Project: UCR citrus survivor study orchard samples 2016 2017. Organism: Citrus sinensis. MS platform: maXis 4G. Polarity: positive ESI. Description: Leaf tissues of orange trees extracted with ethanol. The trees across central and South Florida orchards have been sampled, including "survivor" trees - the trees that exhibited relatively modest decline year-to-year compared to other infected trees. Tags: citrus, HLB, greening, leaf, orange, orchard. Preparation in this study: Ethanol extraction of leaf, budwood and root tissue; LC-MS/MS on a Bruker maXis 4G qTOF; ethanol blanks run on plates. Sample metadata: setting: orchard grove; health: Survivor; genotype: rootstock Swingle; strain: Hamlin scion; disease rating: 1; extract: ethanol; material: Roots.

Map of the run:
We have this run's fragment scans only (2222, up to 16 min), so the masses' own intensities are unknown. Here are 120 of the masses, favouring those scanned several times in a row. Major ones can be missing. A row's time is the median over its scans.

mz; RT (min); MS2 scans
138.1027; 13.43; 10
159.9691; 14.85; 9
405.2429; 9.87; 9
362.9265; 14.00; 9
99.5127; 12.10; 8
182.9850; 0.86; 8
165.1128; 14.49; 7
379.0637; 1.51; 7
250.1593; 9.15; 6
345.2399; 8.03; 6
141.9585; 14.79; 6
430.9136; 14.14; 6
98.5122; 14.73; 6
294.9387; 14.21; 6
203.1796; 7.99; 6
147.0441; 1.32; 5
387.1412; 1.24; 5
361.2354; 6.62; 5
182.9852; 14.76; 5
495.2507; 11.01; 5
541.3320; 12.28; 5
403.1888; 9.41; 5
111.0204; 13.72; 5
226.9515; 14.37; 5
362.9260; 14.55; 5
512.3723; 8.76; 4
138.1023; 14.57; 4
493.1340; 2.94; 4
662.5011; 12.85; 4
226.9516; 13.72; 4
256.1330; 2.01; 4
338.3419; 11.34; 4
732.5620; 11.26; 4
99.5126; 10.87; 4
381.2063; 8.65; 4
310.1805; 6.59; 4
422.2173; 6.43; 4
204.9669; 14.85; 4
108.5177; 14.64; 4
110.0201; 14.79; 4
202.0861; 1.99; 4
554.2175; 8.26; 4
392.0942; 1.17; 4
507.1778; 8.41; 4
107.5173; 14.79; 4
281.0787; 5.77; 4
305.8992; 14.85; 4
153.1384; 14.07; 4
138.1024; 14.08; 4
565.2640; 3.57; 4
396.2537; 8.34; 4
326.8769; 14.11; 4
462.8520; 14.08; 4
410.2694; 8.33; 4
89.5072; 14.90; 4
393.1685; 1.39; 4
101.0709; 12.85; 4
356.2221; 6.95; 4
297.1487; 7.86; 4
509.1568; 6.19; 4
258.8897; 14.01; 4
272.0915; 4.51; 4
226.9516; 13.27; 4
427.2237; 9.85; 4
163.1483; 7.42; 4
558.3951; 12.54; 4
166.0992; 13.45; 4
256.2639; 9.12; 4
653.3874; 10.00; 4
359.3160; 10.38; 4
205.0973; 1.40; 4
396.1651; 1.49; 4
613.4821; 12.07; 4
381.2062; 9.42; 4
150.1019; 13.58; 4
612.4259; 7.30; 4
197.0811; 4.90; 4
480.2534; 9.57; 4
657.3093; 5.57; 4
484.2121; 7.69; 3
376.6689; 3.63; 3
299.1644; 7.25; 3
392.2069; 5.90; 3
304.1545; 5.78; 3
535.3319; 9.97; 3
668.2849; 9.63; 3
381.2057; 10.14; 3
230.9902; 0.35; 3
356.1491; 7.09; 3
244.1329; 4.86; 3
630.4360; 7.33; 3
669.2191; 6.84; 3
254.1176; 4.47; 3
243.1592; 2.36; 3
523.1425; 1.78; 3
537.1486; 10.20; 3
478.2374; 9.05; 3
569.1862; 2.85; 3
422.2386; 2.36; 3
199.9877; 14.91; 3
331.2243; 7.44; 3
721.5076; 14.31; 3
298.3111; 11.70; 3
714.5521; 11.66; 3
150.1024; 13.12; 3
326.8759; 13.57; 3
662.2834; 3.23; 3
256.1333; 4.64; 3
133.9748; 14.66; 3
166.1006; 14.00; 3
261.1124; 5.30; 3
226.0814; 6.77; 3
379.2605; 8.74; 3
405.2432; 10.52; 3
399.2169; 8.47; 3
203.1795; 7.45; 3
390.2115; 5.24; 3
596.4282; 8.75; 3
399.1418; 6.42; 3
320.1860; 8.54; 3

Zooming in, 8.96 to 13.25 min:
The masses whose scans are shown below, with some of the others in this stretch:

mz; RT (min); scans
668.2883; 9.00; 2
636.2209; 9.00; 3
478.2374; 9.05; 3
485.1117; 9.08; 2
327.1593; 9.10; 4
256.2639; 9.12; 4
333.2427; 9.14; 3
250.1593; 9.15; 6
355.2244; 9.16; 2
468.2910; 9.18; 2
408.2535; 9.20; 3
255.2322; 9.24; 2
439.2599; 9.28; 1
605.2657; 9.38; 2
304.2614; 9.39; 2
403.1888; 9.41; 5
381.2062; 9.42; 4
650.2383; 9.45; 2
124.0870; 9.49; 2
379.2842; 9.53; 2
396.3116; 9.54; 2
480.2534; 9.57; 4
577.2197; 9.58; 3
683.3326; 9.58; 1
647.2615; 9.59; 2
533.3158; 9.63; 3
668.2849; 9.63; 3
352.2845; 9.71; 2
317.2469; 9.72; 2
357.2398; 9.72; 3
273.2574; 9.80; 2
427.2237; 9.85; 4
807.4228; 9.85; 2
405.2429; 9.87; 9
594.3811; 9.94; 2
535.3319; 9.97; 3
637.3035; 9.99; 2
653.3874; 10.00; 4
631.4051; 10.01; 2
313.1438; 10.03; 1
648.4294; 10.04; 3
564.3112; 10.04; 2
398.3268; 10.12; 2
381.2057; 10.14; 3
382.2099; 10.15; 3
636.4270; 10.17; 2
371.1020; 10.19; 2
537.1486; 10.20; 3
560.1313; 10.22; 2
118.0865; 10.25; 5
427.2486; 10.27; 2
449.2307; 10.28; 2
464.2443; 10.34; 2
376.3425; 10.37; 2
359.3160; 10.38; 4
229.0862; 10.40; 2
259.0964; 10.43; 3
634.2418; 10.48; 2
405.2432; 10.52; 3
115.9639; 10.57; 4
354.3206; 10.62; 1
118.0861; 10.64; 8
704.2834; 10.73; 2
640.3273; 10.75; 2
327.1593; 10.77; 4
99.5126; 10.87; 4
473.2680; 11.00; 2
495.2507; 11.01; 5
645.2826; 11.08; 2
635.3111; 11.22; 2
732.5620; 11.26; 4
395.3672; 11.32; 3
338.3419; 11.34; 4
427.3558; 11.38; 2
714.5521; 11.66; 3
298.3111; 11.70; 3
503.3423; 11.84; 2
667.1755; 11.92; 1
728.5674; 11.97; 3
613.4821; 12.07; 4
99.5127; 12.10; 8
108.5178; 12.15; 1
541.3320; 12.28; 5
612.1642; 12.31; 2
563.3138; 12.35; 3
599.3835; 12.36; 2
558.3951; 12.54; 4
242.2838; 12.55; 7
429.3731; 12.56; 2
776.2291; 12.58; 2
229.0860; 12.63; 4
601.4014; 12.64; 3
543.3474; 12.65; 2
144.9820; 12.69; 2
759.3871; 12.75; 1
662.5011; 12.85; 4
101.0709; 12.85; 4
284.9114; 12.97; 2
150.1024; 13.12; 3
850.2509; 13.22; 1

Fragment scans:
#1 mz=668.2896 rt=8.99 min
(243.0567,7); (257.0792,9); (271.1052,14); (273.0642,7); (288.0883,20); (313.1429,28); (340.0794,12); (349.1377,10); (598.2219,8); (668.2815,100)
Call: Formula candidates: C32H46NO14+ 0.12.

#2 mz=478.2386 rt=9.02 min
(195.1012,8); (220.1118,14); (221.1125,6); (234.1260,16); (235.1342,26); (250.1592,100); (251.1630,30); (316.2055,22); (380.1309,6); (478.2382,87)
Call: Likely siloxane background ion. This scan alone may not settle the call. (p = 0.92)

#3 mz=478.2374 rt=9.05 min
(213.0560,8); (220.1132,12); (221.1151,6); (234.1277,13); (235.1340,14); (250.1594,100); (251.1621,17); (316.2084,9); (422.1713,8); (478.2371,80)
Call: Likely siloxane background ion. This scan alone may not settle the call. (p = 0.93)

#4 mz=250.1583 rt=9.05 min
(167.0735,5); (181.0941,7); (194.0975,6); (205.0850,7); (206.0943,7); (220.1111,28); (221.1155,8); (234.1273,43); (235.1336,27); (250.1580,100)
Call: Ion C18H20N+, likely [M+H]+ of C18H19N; structure open. (p = 0.76).
Peak formulas, by exact mass:
m/z 194.0975 C14H12N+ loss of C4H8
m/z 220.1111 C16H14N+ loss of C2H6
m/z 234.1273 C17H16N+ loss of CH4
m/z 250.1580 C18H20N+ (precursor)

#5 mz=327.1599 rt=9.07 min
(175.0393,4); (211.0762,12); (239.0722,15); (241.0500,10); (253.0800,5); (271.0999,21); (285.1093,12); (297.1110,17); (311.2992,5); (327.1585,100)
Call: Ion formula probably C20H23O4+.

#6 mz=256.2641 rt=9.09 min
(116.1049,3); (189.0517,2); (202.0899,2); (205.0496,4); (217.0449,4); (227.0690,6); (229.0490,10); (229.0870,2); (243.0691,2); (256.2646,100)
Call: Ion formula probably C16H34NO+. This scan alone may not settle the call.

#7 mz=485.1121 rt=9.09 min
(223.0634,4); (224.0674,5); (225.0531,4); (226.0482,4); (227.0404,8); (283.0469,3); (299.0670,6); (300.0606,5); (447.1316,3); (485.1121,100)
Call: Ion formula probably C23H21F3N2NaO3S+. This ion alone may not settle the call. (p = 0.60)

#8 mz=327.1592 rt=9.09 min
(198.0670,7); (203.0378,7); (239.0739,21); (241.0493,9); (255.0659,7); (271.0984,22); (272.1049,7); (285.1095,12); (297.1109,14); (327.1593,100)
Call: Ion C20H23O4+, likely [M+H]+ of C20H22O4; structure open.

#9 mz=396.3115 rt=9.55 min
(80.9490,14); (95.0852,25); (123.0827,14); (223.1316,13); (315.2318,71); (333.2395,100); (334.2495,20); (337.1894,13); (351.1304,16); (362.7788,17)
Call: Ion formula probably C23H42NO4+. (p = 0.89).
Peak formulas, by exact mass:
m/z 95.0852 C7H11+
m/z 223.1316 C13H19O3+
m/z 315.2318 C21H31O2+
m/z 333.2395 C21H33O3+

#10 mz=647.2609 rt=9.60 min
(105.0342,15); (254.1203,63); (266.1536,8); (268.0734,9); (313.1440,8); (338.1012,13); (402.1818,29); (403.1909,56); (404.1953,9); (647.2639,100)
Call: Ion C38H40NaO8+, likely [M+Na]+ of C38H40O8; structure open. (p = 0.91). Likely class: Coumarins and derivatives. This scan alone may not settle the call.
Chance of each structure for C38H40O8 [M+Na]+:
C=CC(C)(C)c1cc2c(OC3c4c(ccc5ccc(=O)oc45)OC(C)(C)C3O)c3c(c(C(C)(C)C=C)c2oc1=O)OC(C)(C)C=C3, p=27%
something else, p=73%
Peak formulas, by exact mass:
m/z 105.0342 C7H5O+
m/z 313.1440 C19H21O4+
m/z 647.2639 C38H40NaO8+ (precursor)

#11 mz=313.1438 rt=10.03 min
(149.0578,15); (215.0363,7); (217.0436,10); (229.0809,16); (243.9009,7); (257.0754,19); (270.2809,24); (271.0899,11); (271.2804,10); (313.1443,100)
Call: Ion formula probably C19H21O4+.

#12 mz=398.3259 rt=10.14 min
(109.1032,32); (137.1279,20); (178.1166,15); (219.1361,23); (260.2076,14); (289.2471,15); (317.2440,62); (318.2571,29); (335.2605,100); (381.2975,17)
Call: Ion formula probably C23H44NO4+. Some main peaks are unassigned, so the spectrum may be mixed.

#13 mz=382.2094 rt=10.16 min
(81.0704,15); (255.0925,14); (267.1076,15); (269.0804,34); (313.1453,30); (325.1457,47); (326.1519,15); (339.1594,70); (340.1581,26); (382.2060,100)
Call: Ion formula probably C24H29O4+. The selected precursor is its M+1 isotope peak.

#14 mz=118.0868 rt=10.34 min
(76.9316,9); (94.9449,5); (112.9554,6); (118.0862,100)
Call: Ion formula probably C5H12NO2+. This scan alone may not settle the call.

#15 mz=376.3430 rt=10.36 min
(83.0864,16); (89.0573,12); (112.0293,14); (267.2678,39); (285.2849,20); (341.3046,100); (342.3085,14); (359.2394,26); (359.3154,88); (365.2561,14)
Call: A weak lead: MG 18:0, C21H42O4, [M+NH4]+. (p = 0.57).
Peak formulas, by exact mass:
m/z 83.0864 C6H11+
m/z 267.2678 C18H35O+
m/z 341.3046 C21H41O3+ loss of H2O + NH3
m/z 359.3154 C21H43O4+ loss of NH3

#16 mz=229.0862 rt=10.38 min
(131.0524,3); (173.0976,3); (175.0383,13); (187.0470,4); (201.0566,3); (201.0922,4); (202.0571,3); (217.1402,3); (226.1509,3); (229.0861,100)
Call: Composition C14H13O3+; not identified further.

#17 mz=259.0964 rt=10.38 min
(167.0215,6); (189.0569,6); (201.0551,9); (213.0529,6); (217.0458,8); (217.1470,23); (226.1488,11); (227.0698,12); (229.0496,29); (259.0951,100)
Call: Tentatively Xanthoxyletin, COc1c2c(cc3oc(=O)ccc13)OC(C)(C)C=C2 or a related isomer (C15H14O4, [M+H]+).

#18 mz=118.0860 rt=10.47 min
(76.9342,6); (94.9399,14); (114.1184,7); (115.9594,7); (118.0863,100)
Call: Ion formula probably C5H12NO2+.

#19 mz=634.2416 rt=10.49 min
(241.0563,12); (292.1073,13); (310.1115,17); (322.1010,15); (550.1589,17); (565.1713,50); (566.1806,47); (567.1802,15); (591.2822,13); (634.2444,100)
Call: Precursor loses C5H8 to 566.1806.

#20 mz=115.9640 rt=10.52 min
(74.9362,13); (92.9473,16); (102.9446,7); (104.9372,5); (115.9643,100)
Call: Reads as nickel adduct ion (NiC2H4NO+). (p = 0.58)

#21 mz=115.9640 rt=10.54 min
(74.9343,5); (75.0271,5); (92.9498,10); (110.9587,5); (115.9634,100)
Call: Likely inorganic or metal-containing ion. This scan alone may not settle the call. (p = 0.74)

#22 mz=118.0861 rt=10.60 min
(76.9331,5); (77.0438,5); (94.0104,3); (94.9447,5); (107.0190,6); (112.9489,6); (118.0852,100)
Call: Ion formula probably C5H12NO2+. This scan alone may not settle the call.

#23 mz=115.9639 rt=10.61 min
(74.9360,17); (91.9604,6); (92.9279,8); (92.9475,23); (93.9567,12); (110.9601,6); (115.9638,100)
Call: Likely inorganic or metal-containing ion. This scan alone may not settle the call. (p = 0.78)

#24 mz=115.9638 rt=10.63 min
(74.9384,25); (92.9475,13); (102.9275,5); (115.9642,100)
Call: Likely inorganic or metal-containing ion. This scan alone may not settle the call. (p = 0.78)

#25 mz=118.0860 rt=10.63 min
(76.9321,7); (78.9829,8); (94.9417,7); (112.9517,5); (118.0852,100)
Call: Ion formula probably C5H12NO2+.

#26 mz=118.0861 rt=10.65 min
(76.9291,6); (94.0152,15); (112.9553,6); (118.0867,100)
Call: Ion formula probably C5H12NO2+.

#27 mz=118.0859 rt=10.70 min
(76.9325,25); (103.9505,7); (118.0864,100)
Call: Composition C5H12NO2+; not identified further. This scan alone may not settle the call.

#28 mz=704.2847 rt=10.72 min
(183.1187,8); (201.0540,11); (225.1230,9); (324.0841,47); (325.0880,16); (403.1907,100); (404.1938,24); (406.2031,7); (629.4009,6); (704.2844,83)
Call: Ion C40H43NNaO9+, likely [M+Na]+ of C40H43NO9; structure open. This ion alone may not settle the call. (p = 0.79).
Peak formulas, by exact mass:
m/z 225.1230 C14H18NaO+
m/z 704.2844 C40H43NNaO9+ (precursor)

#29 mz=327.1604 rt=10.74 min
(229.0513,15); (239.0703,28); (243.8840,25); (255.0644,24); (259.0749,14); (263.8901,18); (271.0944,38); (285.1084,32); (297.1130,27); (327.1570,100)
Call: Ion formula probably C20H23O4+.

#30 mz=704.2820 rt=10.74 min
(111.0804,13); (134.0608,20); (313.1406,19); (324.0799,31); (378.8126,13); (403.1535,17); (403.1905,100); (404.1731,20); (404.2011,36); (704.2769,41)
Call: Ion formula probably C40H43NNaO9+. This ion alone may not settle the call. (p = 0.73).
Peak formulas, by exact mass:
m/z 111.0804 C7H11O+
m/z 134.0608 C8H8NO+
m/z 404.1731 C21H26NO7+
m/z 704.2769 C40H43NNaO9+ (precursor)

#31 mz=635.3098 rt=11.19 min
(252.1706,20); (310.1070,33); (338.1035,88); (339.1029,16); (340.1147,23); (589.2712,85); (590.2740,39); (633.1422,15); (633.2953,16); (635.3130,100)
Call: Precursor loses C2H6O to 589.2712.

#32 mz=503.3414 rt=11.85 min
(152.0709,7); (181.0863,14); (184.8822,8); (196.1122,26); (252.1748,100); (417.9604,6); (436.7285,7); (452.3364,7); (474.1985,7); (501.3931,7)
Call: Ion formula probably C36H43N2+. This scan alone may not settle the call. (p = 0.83).
Peak formulas, by exact mass:
m/z 196.1122 C14H14N+
m/z 252.1748 C18H22N+

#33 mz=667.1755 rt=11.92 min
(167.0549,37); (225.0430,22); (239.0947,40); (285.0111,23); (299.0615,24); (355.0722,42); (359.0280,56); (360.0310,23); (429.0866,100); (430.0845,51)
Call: Likely siloxane background ion. (p = 0.95)

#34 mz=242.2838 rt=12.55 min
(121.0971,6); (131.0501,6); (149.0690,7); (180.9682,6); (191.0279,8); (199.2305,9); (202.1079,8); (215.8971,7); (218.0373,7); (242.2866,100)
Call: Ion formula probably C16H36N+.

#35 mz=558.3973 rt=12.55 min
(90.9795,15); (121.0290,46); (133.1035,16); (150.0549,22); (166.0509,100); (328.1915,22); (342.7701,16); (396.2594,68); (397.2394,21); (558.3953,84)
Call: Unknown.

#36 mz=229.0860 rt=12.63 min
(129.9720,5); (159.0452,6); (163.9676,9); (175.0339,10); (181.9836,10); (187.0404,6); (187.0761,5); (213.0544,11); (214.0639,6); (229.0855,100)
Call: Composition C14H13O3+; not identified further.

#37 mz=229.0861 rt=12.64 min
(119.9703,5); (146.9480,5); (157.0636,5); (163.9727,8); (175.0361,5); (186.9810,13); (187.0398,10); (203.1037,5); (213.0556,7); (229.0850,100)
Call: Ion formula probably C14H13O3+.

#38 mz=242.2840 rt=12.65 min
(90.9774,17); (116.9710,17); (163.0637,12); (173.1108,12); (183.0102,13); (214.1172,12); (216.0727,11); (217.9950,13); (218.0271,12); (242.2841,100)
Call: Ion formula probably C16H36N+. Some main peaks are unassigned, so the spectrum may be mixed.

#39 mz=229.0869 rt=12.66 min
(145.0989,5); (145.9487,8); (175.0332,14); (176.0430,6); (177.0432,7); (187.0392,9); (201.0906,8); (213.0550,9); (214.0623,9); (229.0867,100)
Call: Ion formula probably C14H13O3+.

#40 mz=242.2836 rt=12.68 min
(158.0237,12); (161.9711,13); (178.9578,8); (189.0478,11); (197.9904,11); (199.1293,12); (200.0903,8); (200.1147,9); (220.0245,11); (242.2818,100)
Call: Ion formula probably C16H36N+.

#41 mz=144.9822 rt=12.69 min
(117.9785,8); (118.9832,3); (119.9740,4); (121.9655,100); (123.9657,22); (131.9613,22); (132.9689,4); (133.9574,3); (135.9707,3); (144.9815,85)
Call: Likely inorganic or metal-containing ion. (p = 0.80)

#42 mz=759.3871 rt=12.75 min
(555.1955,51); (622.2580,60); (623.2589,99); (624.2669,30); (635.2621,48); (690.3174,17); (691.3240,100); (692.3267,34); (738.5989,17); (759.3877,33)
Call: Ion C48H55O8+, likely [M+H]+ of C48H54O8; structure open. (p = 0.82).
Chance of each structure for C48H54O8 [M+H]+:
Marshdimerin, C=CC(C)(C)Oc1c2c(c(Oc3c4c(c(C(C)(C)C=C)c5oc(=O)c(C(C)(C)C=C)cc35)OC(C)(C)C=C4)c3oc(=O)c(C(C)(C)C=C)cc13)OC(C)(C)C=C2, p=10%
something else, p=90%
Peak formulas, by exact mass:
m/z 623.2589 C38H39O8+
m/z 635.2621 C39H39O8+
m/z 691.3240 C43H47O8+ loss of C5H8
m/z 759.3877 C48H55O8+ (precursor)

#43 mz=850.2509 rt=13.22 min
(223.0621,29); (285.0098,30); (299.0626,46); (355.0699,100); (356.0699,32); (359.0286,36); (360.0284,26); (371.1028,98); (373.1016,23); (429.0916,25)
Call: Likely siloxane background ion. (p = 0.95)

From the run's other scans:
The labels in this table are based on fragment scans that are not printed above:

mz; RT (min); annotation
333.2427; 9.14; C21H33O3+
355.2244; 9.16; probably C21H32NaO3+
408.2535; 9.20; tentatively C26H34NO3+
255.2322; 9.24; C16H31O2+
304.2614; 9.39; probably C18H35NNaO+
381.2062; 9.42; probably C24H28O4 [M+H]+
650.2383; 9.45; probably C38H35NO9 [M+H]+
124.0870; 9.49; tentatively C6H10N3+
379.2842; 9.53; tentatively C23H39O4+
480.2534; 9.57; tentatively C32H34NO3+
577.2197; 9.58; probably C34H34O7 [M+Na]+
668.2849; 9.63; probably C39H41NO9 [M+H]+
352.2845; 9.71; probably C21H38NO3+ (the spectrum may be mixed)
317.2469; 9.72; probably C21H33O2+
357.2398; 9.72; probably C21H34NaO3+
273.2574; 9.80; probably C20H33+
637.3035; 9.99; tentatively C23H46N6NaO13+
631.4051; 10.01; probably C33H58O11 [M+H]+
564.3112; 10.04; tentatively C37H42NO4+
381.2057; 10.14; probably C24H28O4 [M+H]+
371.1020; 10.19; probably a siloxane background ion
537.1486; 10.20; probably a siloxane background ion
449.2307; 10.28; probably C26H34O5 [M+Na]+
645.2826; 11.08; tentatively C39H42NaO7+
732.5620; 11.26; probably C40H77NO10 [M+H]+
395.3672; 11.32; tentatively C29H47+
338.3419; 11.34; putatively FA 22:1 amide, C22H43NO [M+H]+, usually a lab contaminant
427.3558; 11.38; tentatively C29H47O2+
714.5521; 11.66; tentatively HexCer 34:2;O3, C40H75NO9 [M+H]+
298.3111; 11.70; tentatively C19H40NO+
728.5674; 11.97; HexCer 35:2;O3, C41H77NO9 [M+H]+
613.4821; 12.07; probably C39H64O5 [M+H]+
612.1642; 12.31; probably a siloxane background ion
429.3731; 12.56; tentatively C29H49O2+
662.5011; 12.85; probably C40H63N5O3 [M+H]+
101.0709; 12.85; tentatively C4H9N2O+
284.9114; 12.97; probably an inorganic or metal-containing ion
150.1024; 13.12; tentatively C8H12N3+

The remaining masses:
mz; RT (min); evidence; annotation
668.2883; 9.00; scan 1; unlabelled
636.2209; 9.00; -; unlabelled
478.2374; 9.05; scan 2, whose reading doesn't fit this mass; unlabelled
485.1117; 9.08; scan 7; tentatively C23H21F3N2NaO3S+
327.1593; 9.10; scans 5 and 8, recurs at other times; probably C20H22O4 [M+H]+ (perhaps background, or a peak's tail)
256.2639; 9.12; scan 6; tentatively C16H34NO+
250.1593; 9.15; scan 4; probably C18H19N [M+H]+
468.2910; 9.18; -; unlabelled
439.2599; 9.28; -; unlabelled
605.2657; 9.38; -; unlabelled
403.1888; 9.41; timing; probably [M+Na]+ of the molecule that gives 381.2062 (C24H28O4)
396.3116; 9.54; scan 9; tentatively C23H42NO4+
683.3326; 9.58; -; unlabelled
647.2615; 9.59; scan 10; probably C38H40O8 [M+Na]+
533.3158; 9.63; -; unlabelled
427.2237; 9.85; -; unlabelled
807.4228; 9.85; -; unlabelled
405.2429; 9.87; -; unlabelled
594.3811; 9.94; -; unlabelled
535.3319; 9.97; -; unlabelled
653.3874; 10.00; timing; probably [M+Na]+ of the molecule that gives 631.4051 (C33H58O11)
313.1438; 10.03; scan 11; tentatively C19H21O4+
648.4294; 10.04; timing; probably [M+NH4]+ of the molecule that gives 631.4051 (C33H58O11)
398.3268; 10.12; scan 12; tentatively C23H44NO4+ (the spectrum may be mixed)
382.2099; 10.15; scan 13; perhaps an isotope peak of C24H29O4+
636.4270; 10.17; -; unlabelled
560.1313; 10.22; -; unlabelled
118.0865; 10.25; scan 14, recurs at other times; tentatively C5H12NO2+ (perhaps background, or a peak's tail)
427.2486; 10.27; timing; probably [M+H]+ of the molecule that gives 449.2307 (C26H34O5)
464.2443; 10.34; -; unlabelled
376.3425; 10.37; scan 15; tentatively MG 18:0, C21H42O4 [M+NH4]+
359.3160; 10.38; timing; probably [M+H]+ of the molecule that gives 376.3425 (tentatively MG 18:0)
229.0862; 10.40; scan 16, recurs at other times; probably C14H13O3+ (perhaps background, or a peak's tail)
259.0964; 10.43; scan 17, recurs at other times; tentatively Xanthoxyletin or an isomer, C15H14O4 [M+H]+ (perhaps background, or a peak's tail)
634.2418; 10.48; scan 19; unlabelled
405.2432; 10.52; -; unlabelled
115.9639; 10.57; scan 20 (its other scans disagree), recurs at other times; probably a nickel adduct ion (perhaps background, or a peak's tail)
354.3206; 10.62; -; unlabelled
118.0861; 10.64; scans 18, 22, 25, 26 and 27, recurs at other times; tentatively C5H12NO2+ (perhaps background, or a peak's tail)
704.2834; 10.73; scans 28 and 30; probably C40H43NO9 [M+Na]+
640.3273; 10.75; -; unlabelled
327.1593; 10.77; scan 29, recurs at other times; tentatively C20H23O4+ (perhaps background, or a peak's tail)
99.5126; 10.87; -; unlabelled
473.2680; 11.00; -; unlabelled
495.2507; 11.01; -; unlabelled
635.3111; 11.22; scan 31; unlabelled
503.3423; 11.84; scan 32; tentatively C36H43N2+
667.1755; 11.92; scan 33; probably a siloxane background ion
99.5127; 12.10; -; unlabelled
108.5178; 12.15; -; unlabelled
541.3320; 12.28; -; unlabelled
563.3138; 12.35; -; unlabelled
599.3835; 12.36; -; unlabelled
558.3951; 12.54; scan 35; unlabelled
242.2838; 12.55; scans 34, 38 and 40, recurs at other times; tentatively C16H36N+ (perhaps background, or a peak's tail)
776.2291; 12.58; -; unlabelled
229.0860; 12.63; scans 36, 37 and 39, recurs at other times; probably C14H13O3+ (perhaps background, or a peak's tail)
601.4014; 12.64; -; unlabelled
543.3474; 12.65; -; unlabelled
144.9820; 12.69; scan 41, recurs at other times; probably an inorganic or metal-containing ion (perhaps background, or a peak's tail)
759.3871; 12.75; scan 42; probably C48H54O8 [M+H]+
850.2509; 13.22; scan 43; probably a siloxane background ion

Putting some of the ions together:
- At 9.42 min, 2 masses probably come from one molecule, C24H28O4: 381.2062 [M+H]+ and 403.1888 [M+Na]+.
- At 10.01 min, 3 masses probably come from one molecule, C33H58O11: 631.4051 [M+H]+, 653.3874 [M+Na]+ and 648.4294 [M+NH4]+.
- At 10.28 min, 2 masses probably come from one molecule, C26H34O5: 449.2307 [M+Na]+ and 427.2486 [M+H]+.
- At 10.37 min, 2 masses probably come from one molecule, tentatively MG 18:0 (C21H42O4): 376.3425 [M+NH4]+ and 359.3160 [M+H]+.